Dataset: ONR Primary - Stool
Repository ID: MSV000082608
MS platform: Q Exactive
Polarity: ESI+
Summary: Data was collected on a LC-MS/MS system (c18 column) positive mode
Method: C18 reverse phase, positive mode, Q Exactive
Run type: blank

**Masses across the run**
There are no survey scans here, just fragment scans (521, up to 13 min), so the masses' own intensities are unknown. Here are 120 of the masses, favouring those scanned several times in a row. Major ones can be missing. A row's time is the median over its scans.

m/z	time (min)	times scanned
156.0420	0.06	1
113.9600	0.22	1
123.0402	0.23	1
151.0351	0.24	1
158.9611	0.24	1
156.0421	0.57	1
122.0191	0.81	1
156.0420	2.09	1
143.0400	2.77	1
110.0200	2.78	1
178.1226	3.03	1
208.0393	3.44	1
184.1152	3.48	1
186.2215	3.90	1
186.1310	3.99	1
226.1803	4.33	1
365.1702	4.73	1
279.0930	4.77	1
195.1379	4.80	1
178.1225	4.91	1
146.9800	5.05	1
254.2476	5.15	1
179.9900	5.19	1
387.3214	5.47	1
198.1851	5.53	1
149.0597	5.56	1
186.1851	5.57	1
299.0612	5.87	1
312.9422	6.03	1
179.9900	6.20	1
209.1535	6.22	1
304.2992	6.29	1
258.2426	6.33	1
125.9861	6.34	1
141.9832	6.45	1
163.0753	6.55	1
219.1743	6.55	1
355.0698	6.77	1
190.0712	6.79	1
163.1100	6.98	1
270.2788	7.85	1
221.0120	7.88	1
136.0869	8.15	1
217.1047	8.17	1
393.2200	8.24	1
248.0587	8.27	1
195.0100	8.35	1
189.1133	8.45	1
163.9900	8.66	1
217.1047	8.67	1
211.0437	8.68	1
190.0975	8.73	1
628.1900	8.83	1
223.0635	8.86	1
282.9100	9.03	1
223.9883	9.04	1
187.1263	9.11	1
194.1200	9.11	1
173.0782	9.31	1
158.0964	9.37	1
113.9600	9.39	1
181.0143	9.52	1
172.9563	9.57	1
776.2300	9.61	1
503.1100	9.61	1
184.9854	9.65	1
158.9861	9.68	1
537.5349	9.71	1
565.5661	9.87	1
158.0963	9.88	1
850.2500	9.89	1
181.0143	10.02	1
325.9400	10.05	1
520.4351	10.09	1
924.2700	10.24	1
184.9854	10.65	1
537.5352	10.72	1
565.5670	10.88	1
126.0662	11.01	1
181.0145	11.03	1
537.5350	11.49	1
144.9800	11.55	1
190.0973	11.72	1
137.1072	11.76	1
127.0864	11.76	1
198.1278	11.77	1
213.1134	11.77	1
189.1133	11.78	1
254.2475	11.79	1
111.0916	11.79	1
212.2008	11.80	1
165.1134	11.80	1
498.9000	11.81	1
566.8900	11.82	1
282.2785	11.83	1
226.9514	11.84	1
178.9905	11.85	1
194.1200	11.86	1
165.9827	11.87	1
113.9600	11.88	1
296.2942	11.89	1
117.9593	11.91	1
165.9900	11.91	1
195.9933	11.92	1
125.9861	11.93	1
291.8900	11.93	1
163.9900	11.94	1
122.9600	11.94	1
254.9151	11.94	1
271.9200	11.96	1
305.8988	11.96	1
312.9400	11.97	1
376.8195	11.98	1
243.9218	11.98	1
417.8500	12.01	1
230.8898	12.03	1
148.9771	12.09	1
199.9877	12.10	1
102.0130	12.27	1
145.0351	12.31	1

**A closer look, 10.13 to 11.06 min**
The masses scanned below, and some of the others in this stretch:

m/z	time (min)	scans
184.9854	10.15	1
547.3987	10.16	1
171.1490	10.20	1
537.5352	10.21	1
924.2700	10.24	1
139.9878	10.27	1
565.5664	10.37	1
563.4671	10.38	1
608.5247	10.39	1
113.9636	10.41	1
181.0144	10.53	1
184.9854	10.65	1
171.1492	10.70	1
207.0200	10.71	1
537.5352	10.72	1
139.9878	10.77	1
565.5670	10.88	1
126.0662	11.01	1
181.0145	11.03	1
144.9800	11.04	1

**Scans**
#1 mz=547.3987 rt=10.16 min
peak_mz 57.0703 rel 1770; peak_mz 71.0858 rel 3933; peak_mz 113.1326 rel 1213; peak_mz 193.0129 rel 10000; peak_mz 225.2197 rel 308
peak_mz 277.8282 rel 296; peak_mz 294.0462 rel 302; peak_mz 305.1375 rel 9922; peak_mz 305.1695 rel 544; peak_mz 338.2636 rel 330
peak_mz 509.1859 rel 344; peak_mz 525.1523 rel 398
C33H55O6+; most likely C33H54O6 as [M+H]+. No structure assigned. Likely class: Benzene and substituted derivatives.
Peak assignments: m/z 57.0703 C4H9+ | m/z 71.0858 C5H11+ | m/z 113.1326 C8H17+ | m/z 193.0129 C9H5O5+ | m/z 305.1375 C17H21O5+

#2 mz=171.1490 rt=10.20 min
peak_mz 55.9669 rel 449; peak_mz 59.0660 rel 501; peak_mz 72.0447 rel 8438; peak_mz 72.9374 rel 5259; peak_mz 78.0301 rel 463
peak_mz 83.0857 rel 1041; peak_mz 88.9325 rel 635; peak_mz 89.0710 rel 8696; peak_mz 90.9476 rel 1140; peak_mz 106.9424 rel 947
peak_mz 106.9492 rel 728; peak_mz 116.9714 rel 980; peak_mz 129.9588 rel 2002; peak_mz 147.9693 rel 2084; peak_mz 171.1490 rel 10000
Tentatively 3-Cyclohexyl-1,1-dimethylurea, CN(C)C(=O)NC1CCCCC1 (C9H18N2O, [M+H]+).
Structure candidates for C9H18N2O [M+H]+, most likely first: 57% 3-Cyclohexyl-1,1-dimethylurea, CN(C)C(=O)NC1CCCCC1 | 43% other
Peak assignments: m/z 72.0447 C3H6NO+ loss of C6H13N | m/z 83.0857 C6H11+ loss of C3H8N2O | m/z 89.0710 C3H9N2O+ loss of C6H10 | m/z 171.1490 precursor

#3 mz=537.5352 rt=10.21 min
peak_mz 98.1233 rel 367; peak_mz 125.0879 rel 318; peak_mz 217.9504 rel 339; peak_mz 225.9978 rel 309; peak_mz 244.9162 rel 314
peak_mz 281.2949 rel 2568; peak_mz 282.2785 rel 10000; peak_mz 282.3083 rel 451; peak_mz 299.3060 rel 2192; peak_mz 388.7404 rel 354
Likely N-[2-(hexadecanoylamino)ethyl]hexadecanamide, CCCCCCCCCCCCCCCC(=O)NCCNC(=O)CCCCCCCCCCCCCCC or a close isomer (C34H68N2O2, [M+H]+).
Peak assignments: m/z 281.2949 C18H37N2+ | m/z 282.2785 C18H36NO+ | m/z 299.3060 C18H39N2O+

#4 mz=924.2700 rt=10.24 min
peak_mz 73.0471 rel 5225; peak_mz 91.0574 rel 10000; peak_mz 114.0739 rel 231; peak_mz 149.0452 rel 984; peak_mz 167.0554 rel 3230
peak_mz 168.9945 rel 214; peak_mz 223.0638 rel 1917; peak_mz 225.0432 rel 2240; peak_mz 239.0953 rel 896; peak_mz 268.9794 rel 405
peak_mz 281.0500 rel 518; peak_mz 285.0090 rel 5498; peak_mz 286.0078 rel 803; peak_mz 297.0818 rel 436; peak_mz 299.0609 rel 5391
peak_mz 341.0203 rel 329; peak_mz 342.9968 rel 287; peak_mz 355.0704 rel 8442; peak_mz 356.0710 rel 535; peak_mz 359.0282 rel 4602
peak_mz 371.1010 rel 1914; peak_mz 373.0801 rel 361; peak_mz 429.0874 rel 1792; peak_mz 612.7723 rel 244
Likely siloxane background ion.

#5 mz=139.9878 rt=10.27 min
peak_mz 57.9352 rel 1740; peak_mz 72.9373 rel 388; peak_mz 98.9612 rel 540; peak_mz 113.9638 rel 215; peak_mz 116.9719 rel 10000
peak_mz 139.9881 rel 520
Likely inorganic or metal-containing ion.

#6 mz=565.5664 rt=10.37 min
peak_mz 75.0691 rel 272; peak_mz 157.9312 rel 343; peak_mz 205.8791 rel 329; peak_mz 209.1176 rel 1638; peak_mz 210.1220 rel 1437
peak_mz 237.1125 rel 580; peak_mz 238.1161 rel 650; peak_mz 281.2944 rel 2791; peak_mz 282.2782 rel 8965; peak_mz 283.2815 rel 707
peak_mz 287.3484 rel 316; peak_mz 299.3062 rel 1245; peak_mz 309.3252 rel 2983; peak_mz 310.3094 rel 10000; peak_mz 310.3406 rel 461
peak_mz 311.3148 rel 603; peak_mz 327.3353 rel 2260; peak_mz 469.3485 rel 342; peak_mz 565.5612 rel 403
Likely N-[2-(hexadecanoylamino)ethyl]octadecanamide, CCCCCCCCCCCCCCCCCC(=O)NCCNC(=O)CCCCCCCCCCCCCCC or a close isomer (C36H72N2O2, [M+H]+). Likely class: Fatty Acyls.
Peak assignments: m/z 281.2944 C18H37N2+ | m/z 282.2782 C18H36NO+ | m/z 299.3062 C18H39N2O+ | m/z 309.3252 C20H41N2+ | m/z 310.3094 C20H40NO+ | m/z 327.3353 C20H43N2O+ | m/z 565.5612 precursor

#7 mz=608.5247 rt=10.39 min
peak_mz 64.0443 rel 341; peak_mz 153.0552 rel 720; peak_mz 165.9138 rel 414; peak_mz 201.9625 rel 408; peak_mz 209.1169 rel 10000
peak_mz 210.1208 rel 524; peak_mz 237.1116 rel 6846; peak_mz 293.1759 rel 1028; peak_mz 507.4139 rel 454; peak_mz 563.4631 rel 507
Ion formula probably C37H70NO5+.
Peak assignments: m/z 153.0552 C8H9O3+ | m/z 209.1169 C12H17O3+ | m/z 237.1116 C13H17O4+ | m/z 293.1759 C17H25O4+

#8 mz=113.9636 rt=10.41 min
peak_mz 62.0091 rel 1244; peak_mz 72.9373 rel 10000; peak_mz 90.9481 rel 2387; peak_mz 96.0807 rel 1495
Likely inorganic or metal-containing ion.

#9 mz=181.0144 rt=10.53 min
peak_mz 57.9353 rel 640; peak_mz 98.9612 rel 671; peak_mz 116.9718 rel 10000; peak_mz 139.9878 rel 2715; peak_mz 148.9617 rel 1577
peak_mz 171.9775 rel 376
Likely inorganic or metal-containing ion.

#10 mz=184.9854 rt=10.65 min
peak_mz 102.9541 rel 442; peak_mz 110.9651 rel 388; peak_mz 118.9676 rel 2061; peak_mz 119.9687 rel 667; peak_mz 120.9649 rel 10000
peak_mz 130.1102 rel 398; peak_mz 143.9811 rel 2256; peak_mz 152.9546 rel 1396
Likely inorganic or metal-containing ion.

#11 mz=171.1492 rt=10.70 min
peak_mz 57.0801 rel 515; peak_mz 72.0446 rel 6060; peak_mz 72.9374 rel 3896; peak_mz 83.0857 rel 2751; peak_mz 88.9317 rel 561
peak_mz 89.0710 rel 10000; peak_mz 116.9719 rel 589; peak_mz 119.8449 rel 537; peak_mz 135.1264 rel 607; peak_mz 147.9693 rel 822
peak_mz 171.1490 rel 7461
Tentatively 3-Cyclohexyl-1,1-dimethylurea, CN(C)C(=O)NC1CCCCC1 (C9H18N2O, [M+H]+).
Structure candidates for C9H18N2O [M+H]+, most likely first: 58% 3-Cyclohexyl-1,1-dimethylurea, CN(C)C(=O)NC1CCCCC1 | 42% other
Peak assignments: m/z 72.0446 C3H6NO+ loss of C6H13N | m/z 83.0857 C6H11+ loss of C3H8N2O | m/z 89.0710 C3H9N2O+ loss of C6H10 | m/z 171.1490 precursor

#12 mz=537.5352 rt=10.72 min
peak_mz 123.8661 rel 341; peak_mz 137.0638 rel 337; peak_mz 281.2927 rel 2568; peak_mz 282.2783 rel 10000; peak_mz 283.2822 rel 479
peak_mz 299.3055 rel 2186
Tentatively N-[2-(hexadecanoylamino)ethyl]hexadecanamide, CCCCCCCCCCCCCCCC(=O)NCCNC(=O)CCCCCCCCCCCCCCC or a related isomer (C34H68N2O2, [M+H]+). Likely class: Fatty Acyls.
Peak assignments: m/z 282.2783 C18H36NO+ | m/z 299.3055 C18H39N2O+

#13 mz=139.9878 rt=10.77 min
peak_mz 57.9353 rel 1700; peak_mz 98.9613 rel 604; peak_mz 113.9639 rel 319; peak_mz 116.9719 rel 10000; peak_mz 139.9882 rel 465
Likely inorganic or metal-containing ion.

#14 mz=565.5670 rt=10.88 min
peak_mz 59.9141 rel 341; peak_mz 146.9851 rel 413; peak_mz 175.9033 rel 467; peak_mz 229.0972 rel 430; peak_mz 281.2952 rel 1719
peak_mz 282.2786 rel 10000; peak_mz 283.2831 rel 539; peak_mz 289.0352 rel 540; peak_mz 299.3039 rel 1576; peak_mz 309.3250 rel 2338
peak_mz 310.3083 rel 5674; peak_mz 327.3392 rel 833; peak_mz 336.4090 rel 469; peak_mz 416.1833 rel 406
Ion formula probably C36H73N2O2+. The call may need more than this one scan.
Structure candidates for C36H72N2O2 [M+H]+, most likely first: 11% N-[2-(hexadecanoylamino)ethyl]octadecanamide, CCCCCCCCCCCCCCCCCC(=O)NCCNC(=O)CCCCCCCCCCCCCCC | 5% CCCCCCCCCCCCCCCC(=O)NCCN(CC)C(=O)CCCCCCCCCCCCCCC (in silico) | 84% other
Peak assignments: m/z 281.2952 C18H37N2+ | m/z 282.2786 C18H36NO+ | m/z 309.3250 C20H41N2+

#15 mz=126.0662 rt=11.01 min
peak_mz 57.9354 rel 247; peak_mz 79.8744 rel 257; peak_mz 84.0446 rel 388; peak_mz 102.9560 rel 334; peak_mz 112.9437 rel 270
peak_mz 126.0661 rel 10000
Likely 2-amino-4-hydroxy-6-methylpyrimidine, Cc1cc(O)nc(N)n1 (C5H7N3O, [M+H]+).

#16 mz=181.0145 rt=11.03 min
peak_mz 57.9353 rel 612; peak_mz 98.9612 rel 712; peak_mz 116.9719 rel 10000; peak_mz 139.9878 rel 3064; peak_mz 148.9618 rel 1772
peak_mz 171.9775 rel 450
Likely inorganic or metal-containing ion.

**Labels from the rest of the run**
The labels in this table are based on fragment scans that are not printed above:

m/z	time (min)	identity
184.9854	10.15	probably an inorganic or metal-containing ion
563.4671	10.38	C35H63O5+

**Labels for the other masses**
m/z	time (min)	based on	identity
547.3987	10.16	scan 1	probably C33H54O6 [M+H]+
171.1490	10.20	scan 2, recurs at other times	tentatively 3-Cyclohexyl-1,1-dimethylurea, C9H18N2O [M+H]+ (perhaps background, or a peak's tail)
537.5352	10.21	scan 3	likely N-[2-(hexadecanoylamino)ethyl]hexadecanamide or an isomer, C34H68N2O2 [M+H]+, usually a lab contaminant
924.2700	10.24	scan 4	probably a siloxane background ion
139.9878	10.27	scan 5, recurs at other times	probably an inorganic or metal-containing ion (perhaps background, or a peak's tail)
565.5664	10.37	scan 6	likely N-[2-(hexadecanoylamino)ethyl]octadecanamide or an isomer, C36H72N2O2 [M+H]+, usually a lab contaminant
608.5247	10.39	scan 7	tentatively C37H70NO5+
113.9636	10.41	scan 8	probably an inorganic or metal-containing ion
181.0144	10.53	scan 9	probably an inorganic or metal-containing ion
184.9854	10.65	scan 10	probably an inorganic or metal-containing ion
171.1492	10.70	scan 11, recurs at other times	tentatively 3-Cyclohexyl-1,1-dimethylurea, C9H18N2O [M+H]+ (perhaps background, or a peak's tail)
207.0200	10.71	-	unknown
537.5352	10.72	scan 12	tentatively N-[2-(hexadecanoylamino)ethyl]hexadecanamide or an isomer, C34H68N2O2 [M+H]+, usually a lab contaminant
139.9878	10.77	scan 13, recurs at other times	probably an inorganic or metal-containing ion (perhaps background, or a peak's tail)
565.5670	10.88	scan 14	tentatively C36H73N2O2+
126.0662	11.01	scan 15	likely 2-amino-4-hydroxy-6-methylpyrimidine, C5H7N3O [M+H]+
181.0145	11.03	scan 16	probably an inorganic or metal-containing ion
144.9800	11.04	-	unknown